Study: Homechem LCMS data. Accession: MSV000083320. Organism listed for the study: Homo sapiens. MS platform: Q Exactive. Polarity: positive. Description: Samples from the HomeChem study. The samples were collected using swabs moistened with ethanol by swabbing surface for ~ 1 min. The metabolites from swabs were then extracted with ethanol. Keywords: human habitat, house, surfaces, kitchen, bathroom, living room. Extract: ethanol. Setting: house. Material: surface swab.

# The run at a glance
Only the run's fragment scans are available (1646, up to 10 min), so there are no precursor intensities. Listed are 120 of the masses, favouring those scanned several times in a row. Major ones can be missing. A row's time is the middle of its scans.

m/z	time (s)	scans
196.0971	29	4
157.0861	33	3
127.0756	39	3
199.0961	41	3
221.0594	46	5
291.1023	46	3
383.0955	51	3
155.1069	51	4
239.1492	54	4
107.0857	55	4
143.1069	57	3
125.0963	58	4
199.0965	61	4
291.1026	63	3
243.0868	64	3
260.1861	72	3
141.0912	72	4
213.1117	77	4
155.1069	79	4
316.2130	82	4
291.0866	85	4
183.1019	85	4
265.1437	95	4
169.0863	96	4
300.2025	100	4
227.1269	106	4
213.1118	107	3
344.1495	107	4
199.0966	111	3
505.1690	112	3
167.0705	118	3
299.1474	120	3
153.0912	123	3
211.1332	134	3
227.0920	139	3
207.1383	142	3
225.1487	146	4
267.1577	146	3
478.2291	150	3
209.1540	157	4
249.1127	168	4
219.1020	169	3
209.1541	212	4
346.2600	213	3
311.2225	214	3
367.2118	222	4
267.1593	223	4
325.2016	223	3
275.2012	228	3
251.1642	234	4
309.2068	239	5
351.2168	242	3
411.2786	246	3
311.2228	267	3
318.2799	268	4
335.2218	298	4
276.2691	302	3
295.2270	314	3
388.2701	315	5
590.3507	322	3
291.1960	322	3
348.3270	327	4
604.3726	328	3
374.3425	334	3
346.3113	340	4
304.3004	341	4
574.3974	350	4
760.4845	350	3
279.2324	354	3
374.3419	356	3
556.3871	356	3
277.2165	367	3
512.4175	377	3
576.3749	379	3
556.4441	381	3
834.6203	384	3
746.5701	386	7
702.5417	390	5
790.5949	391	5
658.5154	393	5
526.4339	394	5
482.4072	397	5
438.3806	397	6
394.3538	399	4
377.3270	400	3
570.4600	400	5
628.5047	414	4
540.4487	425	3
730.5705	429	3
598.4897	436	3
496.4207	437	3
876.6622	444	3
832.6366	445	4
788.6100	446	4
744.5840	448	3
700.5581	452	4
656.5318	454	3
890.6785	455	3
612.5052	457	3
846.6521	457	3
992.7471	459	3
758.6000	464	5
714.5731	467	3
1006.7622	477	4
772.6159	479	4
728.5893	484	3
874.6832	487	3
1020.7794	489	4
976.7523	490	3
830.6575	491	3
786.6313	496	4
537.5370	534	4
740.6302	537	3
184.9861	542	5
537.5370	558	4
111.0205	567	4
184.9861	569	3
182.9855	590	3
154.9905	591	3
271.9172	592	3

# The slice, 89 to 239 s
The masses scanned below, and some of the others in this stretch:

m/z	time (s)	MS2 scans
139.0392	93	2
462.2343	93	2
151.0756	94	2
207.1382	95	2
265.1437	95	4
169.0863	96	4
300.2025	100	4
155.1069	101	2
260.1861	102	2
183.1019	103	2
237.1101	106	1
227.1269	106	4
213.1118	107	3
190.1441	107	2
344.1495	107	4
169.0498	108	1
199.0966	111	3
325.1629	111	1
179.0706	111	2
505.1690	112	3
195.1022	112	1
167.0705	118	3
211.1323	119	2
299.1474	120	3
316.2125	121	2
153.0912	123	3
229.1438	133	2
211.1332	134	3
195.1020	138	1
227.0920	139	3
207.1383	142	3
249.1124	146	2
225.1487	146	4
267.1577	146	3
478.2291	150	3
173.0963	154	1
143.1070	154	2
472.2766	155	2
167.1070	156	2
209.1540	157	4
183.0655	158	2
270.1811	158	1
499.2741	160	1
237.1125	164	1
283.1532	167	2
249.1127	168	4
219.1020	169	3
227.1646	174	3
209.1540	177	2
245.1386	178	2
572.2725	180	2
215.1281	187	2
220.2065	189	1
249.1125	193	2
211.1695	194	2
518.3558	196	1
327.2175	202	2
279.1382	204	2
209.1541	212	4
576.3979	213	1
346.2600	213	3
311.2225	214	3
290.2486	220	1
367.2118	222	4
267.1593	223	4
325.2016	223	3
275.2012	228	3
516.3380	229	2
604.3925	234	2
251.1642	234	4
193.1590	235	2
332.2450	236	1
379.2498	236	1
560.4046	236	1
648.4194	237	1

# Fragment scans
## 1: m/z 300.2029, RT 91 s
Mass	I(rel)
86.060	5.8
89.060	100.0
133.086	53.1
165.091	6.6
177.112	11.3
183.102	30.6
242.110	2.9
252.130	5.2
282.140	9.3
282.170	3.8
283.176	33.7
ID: Assigned ions: 283.176 C12H27O7+, 183.102 C10H15O3+, 133.086 C6H13O3+, 89.060 C4H9O2+. [M+NH4]+ of C12H26O7: Hexaethylene glycol, OCCOCCOCCOCCOCCOCCO. Confidence 0.91.
Possible structures for C12H26O7 [M+NH4]+ (probability): 91% Hexaethylene glycol, OCCOCCOCCOCCOCCOCCO | 9% other

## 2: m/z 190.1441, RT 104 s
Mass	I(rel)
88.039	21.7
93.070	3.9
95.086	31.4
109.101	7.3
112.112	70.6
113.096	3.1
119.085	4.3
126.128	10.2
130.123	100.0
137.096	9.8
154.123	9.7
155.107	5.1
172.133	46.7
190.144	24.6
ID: Peaks explained: 172.133 C9H18NO2+, 130.123 C7H16NO+, 112.112 C7H14N+, 95.086 C7H11+. Ion C9H20NO3+, likely [M+H]+ of C9H19NO3; structure open. Confidence 0.99.
Possible structures for C9H19NO3 [M+H]+ (probability): 19% CCCCCC(O)C(N)CC(=O)O (in silico) | 3% CCCCC(O)CC(N)CC(=O)O (in silico) | 78% other

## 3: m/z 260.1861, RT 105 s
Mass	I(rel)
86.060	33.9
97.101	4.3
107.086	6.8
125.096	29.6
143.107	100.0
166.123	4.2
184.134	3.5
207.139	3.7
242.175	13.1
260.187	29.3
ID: Fragment formulas: 143.107 C8H15O2+, 125.096 C8H13O+, 86.060 C4H8NO+. The ion is C13H26NO4+. Confidence 0.99.

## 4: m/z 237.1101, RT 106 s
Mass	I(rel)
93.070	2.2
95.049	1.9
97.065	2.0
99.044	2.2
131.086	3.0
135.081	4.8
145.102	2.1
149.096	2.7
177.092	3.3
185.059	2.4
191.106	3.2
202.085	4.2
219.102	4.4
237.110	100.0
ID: The ion is C11H18NaO4+. Another ion of the same compound would help confirm this. Confidence 0.92.

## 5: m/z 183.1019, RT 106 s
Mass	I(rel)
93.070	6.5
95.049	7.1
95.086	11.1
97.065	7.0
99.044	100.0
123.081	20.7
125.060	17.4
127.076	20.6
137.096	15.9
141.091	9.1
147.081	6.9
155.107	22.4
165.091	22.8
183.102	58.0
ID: Fragments: 165.091 C10H13O2+, 155.107 C9H15O2+, 123.081 C8H11O+, 99.044 C5H7O2+. The ion is C10H15O3+. Confidence 1.00.

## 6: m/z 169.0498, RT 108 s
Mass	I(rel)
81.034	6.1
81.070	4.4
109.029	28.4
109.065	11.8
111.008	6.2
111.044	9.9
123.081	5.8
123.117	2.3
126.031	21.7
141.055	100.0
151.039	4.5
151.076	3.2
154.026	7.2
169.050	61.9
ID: Peaks explained: 141.055 C7H9O3+, 109.029 C6H5O2+. The ion is C8H9O4+. Confidence 1.00.

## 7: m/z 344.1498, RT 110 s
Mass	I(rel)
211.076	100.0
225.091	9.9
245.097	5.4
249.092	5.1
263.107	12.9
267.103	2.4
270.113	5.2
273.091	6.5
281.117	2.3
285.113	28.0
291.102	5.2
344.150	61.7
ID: Assigned product ions: 285.113 C17H17O4+, 263.107 C18H15O2+, 211.076 C14H11O2+. Tentative composition C19H22NO5+. Confidence 0.84.

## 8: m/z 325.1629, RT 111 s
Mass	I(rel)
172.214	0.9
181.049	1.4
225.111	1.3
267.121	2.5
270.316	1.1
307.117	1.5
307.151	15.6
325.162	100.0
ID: Ion C15H26NaO6+, likely [M+Na]+ of C15H26O6; structure open. Confidence 0.96.

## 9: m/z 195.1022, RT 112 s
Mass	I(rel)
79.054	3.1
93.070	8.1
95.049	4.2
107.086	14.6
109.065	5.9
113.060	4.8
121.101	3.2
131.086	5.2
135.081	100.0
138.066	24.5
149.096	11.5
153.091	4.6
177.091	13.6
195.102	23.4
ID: Peaks explained: 177.091 C11H13O2+, 135.081 C9H11O+, 107.086 C8H11+. The ion is C11H15O3+. Confidence 1.00.

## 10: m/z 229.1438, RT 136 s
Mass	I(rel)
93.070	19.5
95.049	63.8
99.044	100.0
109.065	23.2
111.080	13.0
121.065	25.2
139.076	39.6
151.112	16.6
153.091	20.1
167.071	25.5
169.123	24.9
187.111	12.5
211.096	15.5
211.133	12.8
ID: Fragments: 99.044 C5H7O2+, 95.049 C6H7O+. The ion is C12H21O4+. May be an in-source fragment. Confidence 0.99.

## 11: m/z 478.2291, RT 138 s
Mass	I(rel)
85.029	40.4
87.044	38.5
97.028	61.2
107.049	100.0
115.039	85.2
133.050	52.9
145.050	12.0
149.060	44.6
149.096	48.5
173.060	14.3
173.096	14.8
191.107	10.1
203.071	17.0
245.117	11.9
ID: Marker ions: 107.049 hydroxybenzyl. C21H32O11, [M+NH4]+, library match (level 2). SMILES CC(CCc1ccc(O)cc1)OC1OC(COC2OCC(O)(CO)C2O)C(O)C(O)C1O No standard was run, so an isomer is possible.

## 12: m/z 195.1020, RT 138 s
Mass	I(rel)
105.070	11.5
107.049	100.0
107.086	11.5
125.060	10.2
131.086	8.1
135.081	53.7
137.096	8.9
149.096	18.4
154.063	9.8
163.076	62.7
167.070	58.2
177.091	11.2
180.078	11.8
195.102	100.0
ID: Fragment formulas: 163.076 C10H11O2+, 107.049 C7H7O+. The ion is C11H15O3+. Confidence 1.00.

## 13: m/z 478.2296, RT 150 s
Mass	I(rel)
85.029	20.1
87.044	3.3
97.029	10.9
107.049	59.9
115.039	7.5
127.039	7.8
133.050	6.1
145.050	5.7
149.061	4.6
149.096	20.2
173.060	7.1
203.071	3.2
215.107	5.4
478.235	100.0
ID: Characteristic ions: 107.049 hydroxybenzyl. Neutral formula C21H32O11 ([M+NH4]+); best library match 4-(4-Hydroxyphenyl)-2-butanyl 6-O-[(4xi)-alpha-L-threo-pentofuranosyl]-beta-D-glucopyranoside, SMILES CC(CCc1ccc(O)cc1)OC1OC(COC2OC(CO)C(O)C2O)C(O)C(O)C1O. The isomer CC(CCc1ccc(O)cc1)OC1OC(COC2OCC(O)(CO)C2O)C(O)C(O)C1O fits about as well.

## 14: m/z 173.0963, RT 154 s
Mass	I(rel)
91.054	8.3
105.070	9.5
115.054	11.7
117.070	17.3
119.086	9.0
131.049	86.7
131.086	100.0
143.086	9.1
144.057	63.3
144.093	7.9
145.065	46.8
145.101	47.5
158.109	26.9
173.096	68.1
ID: Assigned ions: 145.101 C11H13+, 145.065 C10H9O+, 131.086 C10H11+, 131.049 C9H7O+. The ion is C12H13O+. Confidence 1.00.

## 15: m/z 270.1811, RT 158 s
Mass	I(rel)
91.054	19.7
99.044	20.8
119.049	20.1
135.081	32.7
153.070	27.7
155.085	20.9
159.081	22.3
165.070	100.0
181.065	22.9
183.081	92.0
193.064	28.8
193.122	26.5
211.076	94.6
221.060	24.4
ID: Tentative composition C13H24N3O3+. This scan alone may not settle the call. Much of the strong signal is not assigned to this ion.

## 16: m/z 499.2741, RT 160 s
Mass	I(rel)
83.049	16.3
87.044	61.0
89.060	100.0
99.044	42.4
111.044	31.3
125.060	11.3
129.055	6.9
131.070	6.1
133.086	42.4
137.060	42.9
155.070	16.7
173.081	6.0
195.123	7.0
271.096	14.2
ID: Fragments: 137.060 C8H9O2+, 89.060 C4H9O2+, 87.044 C4H7O2+. Ion C22H43O12+, likely [M+H]+ of C22H42O12; structure open. Confidence 0.91.
Possible structures for C22H42O12 [M+H]+ (probability): 43% OCCOCCOCCOCCOC1COC2C(OCCOCCOCCOCCO)COC12 | 11% O=C(CCCCC(=O)OCCOCCOCCOCCO)OCCOCCOCCOCCO | 46% other

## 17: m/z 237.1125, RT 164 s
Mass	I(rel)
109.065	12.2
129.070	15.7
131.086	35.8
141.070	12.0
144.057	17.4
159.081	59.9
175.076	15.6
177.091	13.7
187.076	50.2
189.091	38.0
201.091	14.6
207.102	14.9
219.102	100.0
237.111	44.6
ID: Fragment formulas: 219.102 C13H15O3+, 187.076 C12H11O2+, 159.081 C11H11O+. Ion C13H17O4+, likely [M+H]+ of C13H16O4; structure open. Confidence 0.91.

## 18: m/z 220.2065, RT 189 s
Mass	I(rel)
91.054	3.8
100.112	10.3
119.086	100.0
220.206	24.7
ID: Peaks explained: 119.086 C9H11+, 100.112 C6H14N+. The ion is C15H26N+. Confidence 1.00.

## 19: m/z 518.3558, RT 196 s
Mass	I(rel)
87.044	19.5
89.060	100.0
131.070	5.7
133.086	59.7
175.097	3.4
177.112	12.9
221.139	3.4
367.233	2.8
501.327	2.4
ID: Assigned ions: 221.139 C10H21O5+, 177.112 C8H17O4+, 133.086 C6H13O3+, 131.070 C6H11O3+, 89.060 C4H9O2+, 87.044 C4H7O2+. Level 3: related to the [M+NH4]+ ion of undecaethylene glycol, OCCOCCOCCOCCOCCOCCOCCOCCOCCOCCOCCO, with +CH2 -O (-1.9793 Da). (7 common, 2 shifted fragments) Ion C23H52NO11+, neutral C23H48O11.

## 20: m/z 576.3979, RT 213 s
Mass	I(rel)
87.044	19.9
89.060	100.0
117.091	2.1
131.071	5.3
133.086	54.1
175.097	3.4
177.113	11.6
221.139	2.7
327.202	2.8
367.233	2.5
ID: Fragment formulas: 177.113 C8H17O4+, 133.086 C6H13O3+, 131.071 C6H11O3+, 89.060 C4H9O2+, 87.044 C4H7O2+. Ion C26H58NO12+, likely [M+NH4]+ of C26H54O12; structure open. Confidence 0.94.
Possible structures for C26H54O12 [M+NH4]+ (probability): 21% COCCOCCOCCOCCOCCOCCOCCOCCOCCOCCOCCOC(C)C | 9% CCCOCCOCCOCCOCCOCCOCCOCCOCCOCCOCCOCCOC | 4% CCCOCCOCCOCCOCC(COCCOCCOCCOC)OCCOCCOCCOC | 66% other

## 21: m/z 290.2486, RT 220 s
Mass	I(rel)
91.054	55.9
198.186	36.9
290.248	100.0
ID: Fragments: 198.186 C12H24NO+, 91.054 C7H7+. Ion C19H32NO+, likely [M]+ of C19H32NO; structure open. Confidence 0.93.
Possible structures for C19H32NO [M]+ (probability): 20% CC(=O)CCCCCCCC[N+](C)(C)Cc1ccccc1 (in silico) | 80% other

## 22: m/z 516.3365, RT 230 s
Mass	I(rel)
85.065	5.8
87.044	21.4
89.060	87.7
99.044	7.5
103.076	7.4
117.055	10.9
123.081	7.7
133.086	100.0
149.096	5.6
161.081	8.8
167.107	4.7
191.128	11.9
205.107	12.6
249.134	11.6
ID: Ion C23H50NO11+, likely [M+NH4]+ of C23H46O11; structure open. This scan alone may not settle the call. Confidence 0.88.
Possible structures for C23H46O11 [M+NH4]+ (probability): 19% CC(C)(C)OC(=O)CCOCCOCCOCCOCCOCCOCCOCCOCCO | 3% C=CCOCCOCCOCCOCCOCCOCCOCCOCCOCCOCCO | 78% other

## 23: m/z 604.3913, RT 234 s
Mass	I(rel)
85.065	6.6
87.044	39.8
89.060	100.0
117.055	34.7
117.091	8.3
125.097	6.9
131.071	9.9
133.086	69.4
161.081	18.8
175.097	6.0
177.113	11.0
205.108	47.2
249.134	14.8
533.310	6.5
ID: Assigned ions: 205.108 C9H17O5+, 161.081 C7H13O4+, 133.086 C6H13O3+, 117.055 C5H9O3+, 89.060 C4H9O2+, 87.044 C4H7O2+. Ion C27H58NO13+, likely [M+NH4]+ of C27H54O13; structure open. Confidence 0.99.
Possible structures for C27H54O13 [M+NH4]+ (probability): 13% CC(C)(C)OC(=O)CCOCCOCCOCCOCCOCCOCCOCCOCCOCCOCCO | 6% COC(=O)CCOCCOCCOCCOCCOCCOCCOCCOCCOCCOCCOC(C)C | 81% other

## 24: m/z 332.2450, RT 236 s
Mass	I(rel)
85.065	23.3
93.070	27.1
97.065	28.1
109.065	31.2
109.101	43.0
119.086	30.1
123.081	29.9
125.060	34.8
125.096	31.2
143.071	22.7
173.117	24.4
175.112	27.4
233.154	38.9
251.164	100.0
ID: Fragments: 251.164 C15H23O3+, 233.154 C15H21O2+, 125.060 C7H9O2+, 109.101 C8H13+. Ion C17H34NO5+, likely [M+NH4]+ of C17H30O5; structure open. Confidence 0.79.

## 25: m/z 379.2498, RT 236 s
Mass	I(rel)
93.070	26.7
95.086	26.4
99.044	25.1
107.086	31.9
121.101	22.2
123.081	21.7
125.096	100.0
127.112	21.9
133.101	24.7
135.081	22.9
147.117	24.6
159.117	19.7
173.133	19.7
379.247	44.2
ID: Ion C22H35O5+, likely [M+H]+ of C22H34O5; structure open. Confidence 0.84.

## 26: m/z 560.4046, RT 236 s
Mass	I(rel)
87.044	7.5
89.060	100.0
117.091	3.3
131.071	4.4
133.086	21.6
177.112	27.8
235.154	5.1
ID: Fragment formulas: 177.112 C8H17O4+, 89.060 C4H9O2+. Ion C26H58NO11+, likely [M+NH4]+ of C26H54O11; structure open. Confidence 0.79. Likely class: Organooxygen compounds.
Possible structures for C26H54O11 [M+NH4]+ (probability): 12% CC(CO)OCC(C)OCC(C)OCC(C)OCC(C)OCC(C)OCCOCCOCCOCCO (in silico) | 4% CC(O)COC(C)COC(C)COC(C)COC(C)COC(C)COCCOCCOCCOCCO (in silico) | 84% other

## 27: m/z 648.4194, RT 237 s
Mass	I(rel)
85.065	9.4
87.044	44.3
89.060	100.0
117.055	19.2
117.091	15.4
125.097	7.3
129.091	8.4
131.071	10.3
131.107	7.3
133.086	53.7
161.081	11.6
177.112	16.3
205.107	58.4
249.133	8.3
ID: Ion C29H62NO14+, likely [M+NH4]+ of C29H58O14; structure open. This scan alone may not settle the call. Confidence 0.73.
Possible structures for C29H58O14 [M+NH4]+ (probability): 24% COCCOCCOCCOCCOCCOCCOCCOCCOCCOCCOCCOCC(=O)OC(C)(C)C | 7% COC(=O)CCOCCOCCOCCOCCOCCOCCOCCOCCOCCOCCOCCOC(C)C | 69% other

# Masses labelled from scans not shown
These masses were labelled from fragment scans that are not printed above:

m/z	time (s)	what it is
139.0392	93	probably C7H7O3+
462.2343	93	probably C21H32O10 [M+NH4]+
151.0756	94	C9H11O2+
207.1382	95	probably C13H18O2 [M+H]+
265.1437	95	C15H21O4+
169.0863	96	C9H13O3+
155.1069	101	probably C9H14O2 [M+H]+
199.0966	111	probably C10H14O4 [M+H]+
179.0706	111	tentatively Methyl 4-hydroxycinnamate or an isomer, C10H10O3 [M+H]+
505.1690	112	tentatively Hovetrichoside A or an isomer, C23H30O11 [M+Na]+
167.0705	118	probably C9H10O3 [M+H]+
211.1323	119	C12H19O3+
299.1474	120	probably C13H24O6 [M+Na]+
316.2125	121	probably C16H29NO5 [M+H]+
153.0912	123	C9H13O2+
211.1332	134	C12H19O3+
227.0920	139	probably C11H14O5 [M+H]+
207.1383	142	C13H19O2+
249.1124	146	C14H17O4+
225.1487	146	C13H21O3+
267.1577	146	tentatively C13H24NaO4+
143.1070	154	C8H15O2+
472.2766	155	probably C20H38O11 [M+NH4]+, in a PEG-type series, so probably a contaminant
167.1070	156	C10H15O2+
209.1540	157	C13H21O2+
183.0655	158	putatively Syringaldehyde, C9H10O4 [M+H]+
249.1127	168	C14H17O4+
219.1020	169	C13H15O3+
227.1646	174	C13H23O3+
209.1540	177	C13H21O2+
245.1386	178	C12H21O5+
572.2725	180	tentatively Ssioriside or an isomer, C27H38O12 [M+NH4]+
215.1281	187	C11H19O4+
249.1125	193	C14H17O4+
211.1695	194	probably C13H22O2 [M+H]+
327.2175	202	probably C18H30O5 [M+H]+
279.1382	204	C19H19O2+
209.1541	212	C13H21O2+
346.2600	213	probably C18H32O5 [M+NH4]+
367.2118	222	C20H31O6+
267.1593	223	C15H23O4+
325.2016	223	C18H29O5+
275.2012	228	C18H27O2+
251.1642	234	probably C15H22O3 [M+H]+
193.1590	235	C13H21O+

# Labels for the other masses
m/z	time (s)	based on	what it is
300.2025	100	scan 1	Hexaethylene glycol, C12H26O7 [M+NH4]+, usually a lab contaminant
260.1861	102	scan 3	C13H26NO4+
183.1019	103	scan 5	C10H15O3+
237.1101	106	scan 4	probably C11H18NaO4+
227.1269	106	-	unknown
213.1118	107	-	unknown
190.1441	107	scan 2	probably C9H19NO3 [M+H]+
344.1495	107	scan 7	tentatively C19H22NO5+
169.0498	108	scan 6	C8H9O4+
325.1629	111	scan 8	probably C15H26O6 [M+Na]+
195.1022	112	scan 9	C11H15O3+
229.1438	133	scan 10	C12H21O4+
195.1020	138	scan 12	C11H15O3+
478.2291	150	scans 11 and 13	putatively CC(CCc1ccc(O)cc1)OC1OC(COC2OCC(O)(CO)C2O)C(O)C(O)C1O or an isomer, C21H32O11 [M+NH4]+
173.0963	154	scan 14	C12H13O+
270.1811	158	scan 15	tentatively C13H24N3O3+ (the spectrum may be mixed)
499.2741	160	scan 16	probably C22H42O12 [M+H]+
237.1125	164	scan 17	probably C13H16O4 [M+H]+
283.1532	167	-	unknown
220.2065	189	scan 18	C15H26N+
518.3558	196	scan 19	probably C23H48O11 [M+NH4]+
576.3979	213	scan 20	probably C26H54O12 [M+NH4]+, in a PEG-type series, so probably a contaminant
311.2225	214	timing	probably [M+H-H2O]+ of the molecule that gives 346.2600 (C18H32O5)
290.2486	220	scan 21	probably C19H32NO [M]+
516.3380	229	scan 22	probably C23H46O11 [M+NH4]+, in a PEG-type series, so probably a contaminant
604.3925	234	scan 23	probably C27H54O13 [M+NH4]+, in a PEG-type series, so probably a contaminant
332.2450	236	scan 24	probably C17H30O5 [M+NH4]+
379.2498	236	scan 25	probably C22H34O5 [M+H]+
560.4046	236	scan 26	probably C26H54O11 [M+NH4]+
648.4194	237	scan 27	probably C29H58O14 [M+NH4]+, in a PEG-type series, so probably a contaminant

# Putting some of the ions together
- At 213 s, 2 masses probably come from one molecule, C18H32O5: 346.2600 [M+NH4]+ and 311.2225 [M+H-H2O]+.